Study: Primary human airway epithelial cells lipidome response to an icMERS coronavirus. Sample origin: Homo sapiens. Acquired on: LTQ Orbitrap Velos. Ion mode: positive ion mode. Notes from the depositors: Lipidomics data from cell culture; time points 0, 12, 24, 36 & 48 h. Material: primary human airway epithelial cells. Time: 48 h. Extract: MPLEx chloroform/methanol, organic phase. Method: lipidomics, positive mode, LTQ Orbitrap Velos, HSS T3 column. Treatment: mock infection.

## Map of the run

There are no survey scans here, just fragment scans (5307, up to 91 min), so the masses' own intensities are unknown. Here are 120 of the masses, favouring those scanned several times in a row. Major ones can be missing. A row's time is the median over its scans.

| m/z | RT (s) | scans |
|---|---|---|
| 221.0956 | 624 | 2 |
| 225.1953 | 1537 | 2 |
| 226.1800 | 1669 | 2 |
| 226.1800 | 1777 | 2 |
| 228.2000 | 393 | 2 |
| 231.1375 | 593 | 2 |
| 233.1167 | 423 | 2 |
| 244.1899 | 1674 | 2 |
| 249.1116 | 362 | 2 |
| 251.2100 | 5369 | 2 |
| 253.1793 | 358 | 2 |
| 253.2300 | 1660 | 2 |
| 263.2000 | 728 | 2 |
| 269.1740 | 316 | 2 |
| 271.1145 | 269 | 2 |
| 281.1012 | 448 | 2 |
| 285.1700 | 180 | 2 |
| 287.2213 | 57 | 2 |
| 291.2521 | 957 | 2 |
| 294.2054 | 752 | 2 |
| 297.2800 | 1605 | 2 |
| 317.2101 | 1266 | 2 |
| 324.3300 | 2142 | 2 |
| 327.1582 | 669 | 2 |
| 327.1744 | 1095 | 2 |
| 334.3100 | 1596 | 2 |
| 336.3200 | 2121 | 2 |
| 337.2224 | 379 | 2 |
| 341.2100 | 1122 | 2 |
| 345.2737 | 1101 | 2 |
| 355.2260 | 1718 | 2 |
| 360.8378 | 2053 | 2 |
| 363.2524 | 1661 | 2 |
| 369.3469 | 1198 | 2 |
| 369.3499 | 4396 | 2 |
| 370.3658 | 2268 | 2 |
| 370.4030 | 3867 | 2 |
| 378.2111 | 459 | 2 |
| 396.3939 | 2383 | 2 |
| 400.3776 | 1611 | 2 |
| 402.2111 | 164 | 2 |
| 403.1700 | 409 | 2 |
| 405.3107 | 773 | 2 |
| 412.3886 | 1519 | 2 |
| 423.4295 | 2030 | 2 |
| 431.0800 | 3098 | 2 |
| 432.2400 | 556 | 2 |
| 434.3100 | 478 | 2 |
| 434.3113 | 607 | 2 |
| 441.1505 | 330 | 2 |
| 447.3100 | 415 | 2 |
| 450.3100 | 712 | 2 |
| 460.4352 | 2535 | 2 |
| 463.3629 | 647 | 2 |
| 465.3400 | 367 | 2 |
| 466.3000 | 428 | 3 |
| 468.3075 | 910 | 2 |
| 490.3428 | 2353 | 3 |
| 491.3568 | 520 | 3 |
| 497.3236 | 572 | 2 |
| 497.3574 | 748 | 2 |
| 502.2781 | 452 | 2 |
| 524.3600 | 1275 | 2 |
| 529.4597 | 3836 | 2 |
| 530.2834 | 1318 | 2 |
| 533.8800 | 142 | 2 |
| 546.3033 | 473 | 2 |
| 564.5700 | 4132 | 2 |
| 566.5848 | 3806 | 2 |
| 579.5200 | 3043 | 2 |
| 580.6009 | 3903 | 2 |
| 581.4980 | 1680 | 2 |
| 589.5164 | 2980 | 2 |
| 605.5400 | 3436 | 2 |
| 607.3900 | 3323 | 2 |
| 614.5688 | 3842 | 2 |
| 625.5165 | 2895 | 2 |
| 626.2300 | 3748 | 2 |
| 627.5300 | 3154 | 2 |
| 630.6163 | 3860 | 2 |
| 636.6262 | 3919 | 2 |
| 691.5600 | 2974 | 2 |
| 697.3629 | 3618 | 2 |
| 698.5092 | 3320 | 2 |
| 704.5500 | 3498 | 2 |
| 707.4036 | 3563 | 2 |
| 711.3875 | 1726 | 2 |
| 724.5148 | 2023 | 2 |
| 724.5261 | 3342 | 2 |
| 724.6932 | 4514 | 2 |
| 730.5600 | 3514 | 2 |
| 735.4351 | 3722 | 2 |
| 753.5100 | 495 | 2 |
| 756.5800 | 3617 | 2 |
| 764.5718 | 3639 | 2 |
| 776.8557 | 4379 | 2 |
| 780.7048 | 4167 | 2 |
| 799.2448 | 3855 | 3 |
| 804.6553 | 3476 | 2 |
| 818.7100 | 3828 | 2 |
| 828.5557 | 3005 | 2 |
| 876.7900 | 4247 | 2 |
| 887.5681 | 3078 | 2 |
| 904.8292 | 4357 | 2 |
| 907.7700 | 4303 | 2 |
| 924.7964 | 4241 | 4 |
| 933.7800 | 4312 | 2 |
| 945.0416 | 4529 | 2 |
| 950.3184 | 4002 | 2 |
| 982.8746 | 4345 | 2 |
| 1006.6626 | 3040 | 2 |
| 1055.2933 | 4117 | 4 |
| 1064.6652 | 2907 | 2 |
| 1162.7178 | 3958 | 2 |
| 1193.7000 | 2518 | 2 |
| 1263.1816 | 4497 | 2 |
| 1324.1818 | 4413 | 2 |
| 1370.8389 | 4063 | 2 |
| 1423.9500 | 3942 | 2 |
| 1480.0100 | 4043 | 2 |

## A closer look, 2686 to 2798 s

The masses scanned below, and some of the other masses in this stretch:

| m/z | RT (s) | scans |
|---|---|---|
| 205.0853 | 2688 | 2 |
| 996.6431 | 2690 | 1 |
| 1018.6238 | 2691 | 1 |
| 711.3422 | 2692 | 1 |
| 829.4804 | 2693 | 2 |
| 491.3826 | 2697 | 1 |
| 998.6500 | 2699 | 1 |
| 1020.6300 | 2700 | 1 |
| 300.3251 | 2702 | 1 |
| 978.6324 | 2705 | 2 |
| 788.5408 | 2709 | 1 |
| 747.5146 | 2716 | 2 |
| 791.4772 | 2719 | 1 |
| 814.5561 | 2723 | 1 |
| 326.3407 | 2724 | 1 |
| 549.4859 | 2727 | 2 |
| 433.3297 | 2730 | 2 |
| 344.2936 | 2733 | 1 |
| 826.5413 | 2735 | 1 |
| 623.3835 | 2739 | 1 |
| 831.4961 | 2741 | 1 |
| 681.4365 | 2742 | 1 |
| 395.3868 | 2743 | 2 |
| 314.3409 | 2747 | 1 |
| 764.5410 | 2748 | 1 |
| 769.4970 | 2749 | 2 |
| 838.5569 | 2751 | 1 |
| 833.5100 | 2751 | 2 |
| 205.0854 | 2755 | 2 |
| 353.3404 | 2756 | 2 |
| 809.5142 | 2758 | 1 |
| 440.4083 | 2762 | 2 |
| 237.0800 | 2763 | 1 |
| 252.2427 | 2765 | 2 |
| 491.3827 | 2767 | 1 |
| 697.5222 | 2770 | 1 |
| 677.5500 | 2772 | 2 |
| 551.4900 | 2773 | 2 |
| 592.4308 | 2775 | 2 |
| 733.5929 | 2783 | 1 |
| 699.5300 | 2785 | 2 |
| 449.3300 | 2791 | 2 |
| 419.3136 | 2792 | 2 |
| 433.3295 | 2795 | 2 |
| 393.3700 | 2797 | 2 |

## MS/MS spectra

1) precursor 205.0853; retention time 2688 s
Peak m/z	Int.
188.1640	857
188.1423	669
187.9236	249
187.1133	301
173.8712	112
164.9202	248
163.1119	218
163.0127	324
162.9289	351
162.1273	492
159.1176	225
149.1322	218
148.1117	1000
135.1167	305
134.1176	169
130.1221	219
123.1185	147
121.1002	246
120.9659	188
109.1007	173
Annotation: No formula scored well. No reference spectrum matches.

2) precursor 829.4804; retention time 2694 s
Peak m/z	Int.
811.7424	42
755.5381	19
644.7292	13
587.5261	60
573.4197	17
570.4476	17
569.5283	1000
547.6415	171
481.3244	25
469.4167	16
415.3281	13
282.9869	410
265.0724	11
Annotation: [M+Na]+ of PI 32:2, C41H75O13P. This scan alone may not settle the call. (p = 0.90)

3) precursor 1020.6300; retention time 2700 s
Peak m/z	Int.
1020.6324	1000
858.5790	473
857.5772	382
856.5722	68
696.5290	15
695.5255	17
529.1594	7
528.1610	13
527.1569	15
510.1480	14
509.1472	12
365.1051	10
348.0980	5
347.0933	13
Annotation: Mass differences fit C6H10O5 to 858.5790. Ion formula probably C50H93NNaO18+. The selected precursor is its M+2 isotope peak. (p = 0.65)

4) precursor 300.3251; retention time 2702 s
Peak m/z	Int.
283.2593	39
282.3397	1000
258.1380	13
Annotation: Ion formula probably C19H42NO+. Much of the strong signal is not assigned to this ion.

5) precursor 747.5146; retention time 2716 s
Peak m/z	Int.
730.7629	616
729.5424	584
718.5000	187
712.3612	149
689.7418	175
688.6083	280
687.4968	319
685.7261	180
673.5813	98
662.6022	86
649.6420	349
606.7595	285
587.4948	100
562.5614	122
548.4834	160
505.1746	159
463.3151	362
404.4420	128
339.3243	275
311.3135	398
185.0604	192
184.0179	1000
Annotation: Mass differences fit C2H4O2 to 687.4968. Ion formula probably C40H76O10P+. This ion alone may not settle the call. Much of the strong signal is not assigned to this ion.

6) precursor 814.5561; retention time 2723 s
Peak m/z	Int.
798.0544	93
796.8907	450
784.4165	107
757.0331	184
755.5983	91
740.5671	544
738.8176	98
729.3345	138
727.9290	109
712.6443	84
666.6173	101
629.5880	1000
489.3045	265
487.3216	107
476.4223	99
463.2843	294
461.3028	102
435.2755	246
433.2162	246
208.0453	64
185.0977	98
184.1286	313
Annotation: Fragments: 629.5880 C42H77O3+, 476.4223 C27H59NO3P+, 461.3028 C24H46O6P+. Ion formula probably C44H81NO10P+.

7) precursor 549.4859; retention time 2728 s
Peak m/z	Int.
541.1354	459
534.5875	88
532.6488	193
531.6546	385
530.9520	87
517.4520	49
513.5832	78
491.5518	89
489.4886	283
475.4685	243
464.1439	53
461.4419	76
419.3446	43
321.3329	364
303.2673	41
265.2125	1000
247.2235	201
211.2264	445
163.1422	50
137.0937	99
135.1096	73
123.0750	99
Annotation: Composition C35H65O4+; not identified further. This scan alone may not settle the call. Much of the strong signal is not assigned to this ion.

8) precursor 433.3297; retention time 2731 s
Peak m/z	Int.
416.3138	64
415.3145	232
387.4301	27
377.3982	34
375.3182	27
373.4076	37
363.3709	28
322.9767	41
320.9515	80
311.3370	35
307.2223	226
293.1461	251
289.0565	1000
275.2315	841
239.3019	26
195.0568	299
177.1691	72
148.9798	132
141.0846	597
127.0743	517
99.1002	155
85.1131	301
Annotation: Ion formula probably C27H45O4+. Much of the strong signal is not assigned to this ion.

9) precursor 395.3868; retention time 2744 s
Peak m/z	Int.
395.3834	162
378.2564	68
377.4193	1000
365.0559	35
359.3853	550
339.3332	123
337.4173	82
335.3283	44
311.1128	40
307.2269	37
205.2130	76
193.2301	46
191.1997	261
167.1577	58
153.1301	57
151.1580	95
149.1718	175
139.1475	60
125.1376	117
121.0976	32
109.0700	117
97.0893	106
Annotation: Composition C26H51O2+; not identified further. This scan alone may not settle the call. Much of the strong signal is not assigned to this ion.

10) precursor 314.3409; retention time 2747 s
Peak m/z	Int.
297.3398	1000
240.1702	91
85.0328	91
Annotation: Ion formula probably C20H44NO+. (p = 0.88).
Candidates for C20H43NO [M+H]+, with the chance of each: Paecilaminol, CCC(C)CC(C)CCCCCCCCCCC(O)C(C)N (12%); other (88%)

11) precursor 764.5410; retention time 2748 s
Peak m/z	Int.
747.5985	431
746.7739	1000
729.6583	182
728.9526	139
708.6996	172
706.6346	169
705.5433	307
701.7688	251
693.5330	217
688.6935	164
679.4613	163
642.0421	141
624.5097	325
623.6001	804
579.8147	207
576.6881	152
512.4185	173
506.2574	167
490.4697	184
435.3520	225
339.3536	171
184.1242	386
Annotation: Assigned product ions: 705.5433 C39H78O8P+, 624.5097 C37H71NO4P+. Ion formula probably C40H79NO10P+. Much of the strong signal is not assigned to this ion.

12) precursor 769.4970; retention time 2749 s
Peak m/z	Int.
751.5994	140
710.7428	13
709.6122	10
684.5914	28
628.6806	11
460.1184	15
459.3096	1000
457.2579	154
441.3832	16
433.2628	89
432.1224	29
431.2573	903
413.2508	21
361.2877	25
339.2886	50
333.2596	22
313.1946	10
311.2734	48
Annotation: Ion formula probably C40H75NaO10P+.

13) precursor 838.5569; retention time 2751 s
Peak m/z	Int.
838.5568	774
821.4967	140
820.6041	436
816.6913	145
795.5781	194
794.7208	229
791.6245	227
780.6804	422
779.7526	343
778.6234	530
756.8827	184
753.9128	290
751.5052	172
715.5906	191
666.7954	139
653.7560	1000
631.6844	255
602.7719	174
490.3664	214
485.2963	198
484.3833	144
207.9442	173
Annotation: Ion formula probably C46H81NO10P+. Much of the strong signal is not assigned to this ion.

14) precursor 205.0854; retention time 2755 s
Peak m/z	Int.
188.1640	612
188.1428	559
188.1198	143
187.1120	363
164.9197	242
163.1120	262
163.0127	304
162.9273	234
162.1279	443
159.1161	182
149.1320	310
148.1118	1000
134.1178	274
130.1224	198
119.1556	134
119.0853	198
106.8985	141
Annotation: Mass differences fit C3H2O3 to 119.0853. By mass alone: 130.1224 C7H16NO+, 119.0853 C9H11+. No formula scored well. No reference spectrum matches.

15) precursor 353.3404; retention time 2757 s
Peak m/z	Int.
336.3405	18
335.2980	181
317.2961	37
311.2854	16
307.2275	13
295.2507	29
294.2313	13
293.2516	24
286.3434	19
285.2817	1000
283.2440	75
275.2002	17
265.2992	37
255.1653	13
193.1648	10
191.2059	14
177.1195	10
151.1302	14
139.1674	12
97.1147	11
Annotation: Composition C23H45O2+; not identified further. This scan alone may not settle the call. Much of the strong signal is not assigned to this ion.

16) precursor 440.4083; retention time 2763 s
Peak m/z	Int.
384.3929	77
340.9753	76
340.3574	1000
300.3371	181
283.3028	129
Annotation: C27H54NO3+; most likely C27H53NO3 as [M+H]+. No structure assigned. This scan alone may not settle the call. (p = 0.91).
Candidates for C27H53NO3 [M+H]+, with the chance of each: CCCCCCCCCCCCCCCC(=O)OCCN1C(C)(C)CC(O)CC1(C)C (in silico) (18%); other (82%)

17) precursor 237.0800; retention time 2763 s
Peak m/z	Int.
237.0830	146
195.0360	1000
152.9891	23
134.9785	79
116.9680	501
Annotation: Likely inorganic or metal-containing ion. (p = 0.93)

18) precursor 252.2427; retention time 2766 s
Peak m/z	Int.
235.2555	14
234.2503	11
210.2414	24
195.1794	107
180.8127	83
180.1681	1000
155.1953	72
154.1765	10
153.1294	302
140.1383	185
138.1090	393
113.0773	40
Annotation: Composition C15H30N3+; not identified further. This scan alone may not settle the call. Much of the strong signal is not assigned to this ion.

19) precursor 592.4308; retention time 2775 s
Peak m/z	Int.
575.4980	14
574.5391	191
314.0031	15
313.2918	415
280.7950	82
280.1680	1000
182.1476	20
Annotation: Ion formula probably C31H63NO7P+. (p = 0.74) Likely class: Glycerophospholipids.

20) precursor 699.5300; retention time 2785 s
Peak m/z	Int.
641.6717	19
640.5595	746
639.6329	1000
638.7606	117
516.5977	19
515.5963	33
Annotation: Likely inorganic or metal-containing ion. (p = 0.65)

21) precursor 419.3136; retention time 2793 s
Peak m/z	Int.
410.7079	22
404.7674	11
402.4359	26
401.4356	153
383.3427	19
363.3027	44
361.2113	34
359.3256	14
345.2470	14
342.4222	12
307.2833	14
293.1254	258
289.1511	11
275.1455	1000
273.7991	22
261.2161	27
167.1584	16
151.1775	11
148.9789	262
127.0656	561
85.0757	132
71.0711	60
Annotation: Composition C26H43O4+; not identified further. This scan alone may not settle the call. Much of the strong signal is not assigned to this ion.

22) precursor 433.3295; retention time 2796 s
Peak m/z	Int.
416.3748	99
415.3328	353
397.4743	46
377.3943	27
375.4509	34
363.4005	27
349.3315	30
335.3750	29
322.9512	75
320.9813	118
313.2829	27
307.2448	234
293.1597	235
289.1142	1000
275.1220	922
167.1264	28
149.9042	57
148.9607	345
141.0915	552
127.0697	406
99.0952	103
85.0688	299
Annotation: Ion formula probably C27H45O4+. Much of the strong signal is not assigned to this ion.

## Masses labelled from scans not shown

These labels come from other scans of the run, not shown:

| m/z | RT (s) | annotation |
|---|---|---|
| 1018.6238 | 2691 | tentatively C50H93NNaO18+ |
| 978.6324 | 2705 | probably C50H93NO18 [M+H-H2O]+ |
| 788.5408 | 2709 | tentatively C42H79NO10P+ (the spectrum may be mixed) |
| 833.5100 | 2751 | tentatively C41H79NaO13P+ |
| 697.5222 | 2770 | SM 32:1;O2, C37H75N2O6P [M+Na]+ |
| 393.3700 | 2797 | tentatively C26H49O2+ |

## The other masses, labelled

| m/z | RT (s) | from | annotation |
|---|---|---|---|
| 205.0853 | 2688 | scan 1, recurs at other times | unlabelled (perhaps background, or a peak's tail) |
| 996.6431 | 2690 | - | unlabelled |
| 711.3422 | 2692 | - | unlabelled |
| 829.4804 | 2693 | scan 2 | likely PI 32:2, C41H75O13P [M+Na]+ |
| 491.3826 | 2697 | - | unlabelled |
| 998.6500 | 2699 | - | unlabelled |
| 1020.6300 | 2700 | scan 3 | perhaps an isotope peak of C50H93NNaO18+ |
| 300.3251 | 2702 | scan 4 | tentatively C19H42NO+ (the spectrum may be mixed) |
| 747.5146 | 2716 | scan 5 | tentatively C40H76O10P+ (the spectrum may be mixed) |
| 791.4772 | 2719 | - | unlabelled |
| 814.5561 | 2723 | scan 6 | tentatively C44H81NO10P+ |
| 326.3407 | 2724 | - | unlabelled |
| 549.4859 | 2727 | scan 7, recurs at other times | probably C35H65O4+ (the spectrum may be mixed) (perhaps background, or a peak's tail) |
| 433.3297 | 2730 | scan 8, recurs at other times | tentatively C27H45O4+ (the spectrum may be mixed) (perhaps background, or a peak's tail) |
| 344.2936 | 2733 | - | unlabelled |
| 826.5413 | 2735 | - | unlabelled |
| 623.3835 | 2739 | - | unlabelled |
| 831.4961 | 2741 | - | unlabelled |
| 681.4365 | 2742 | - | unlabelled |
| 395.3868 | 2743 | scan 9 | probably C26H51O2+ (the spectrum may be mixed) |
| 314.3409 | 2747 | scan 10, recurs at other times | tentatively C20H44NO+ (perhaps background, or a peak's tail) |
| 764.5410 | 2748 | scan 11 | tentatively C40H79NO10P+ (the spectrum may be mixed) |
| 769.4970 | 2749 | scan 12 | tentatively C40H75NaO10P+ |
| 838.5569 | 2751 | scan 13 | tentatively C46H81NO10P+ (the spectrum may be mixed) |
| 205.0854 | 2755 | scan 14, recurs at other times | unlabelled (perhaps background, or a peak's tail) |
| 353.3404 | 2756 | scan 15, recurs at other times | probably C23H45O2+ (the spectrum may be mixed) (perhaps background, or a peak's tail) |
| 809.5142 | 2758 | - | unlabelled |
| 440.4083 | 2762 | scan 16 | probably C27H53NO3 [M+H]+ |
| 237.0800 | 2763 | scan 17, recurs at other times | probably an inorganic or metal-containing ion (perhaps background, or a peak's tail) |
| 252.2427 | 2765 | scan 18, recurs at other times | probably C15H30N3+ (the spectrum may be mixed) (perhaps background, or a peak's tail) |
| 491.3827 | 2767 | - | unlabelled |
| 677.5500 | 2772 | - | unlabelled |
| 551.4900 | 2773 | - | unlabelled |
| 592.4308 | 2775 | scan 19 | tentatively C31H63NO7P+ |
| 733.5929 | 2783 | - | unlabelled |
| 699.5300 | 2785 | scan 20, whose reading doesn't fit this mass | unlabelled |
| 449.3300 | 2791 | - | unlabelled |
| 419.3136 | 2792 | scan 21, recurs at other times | probably C26H43O4+ (the spectrum may be mixed) (perhaps background, or a peak's tail) |
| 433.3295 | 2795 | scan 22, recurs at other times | tentatively C27H45O4+ (the spectrum may be mixed) (perhaps background, or a peak's tail) |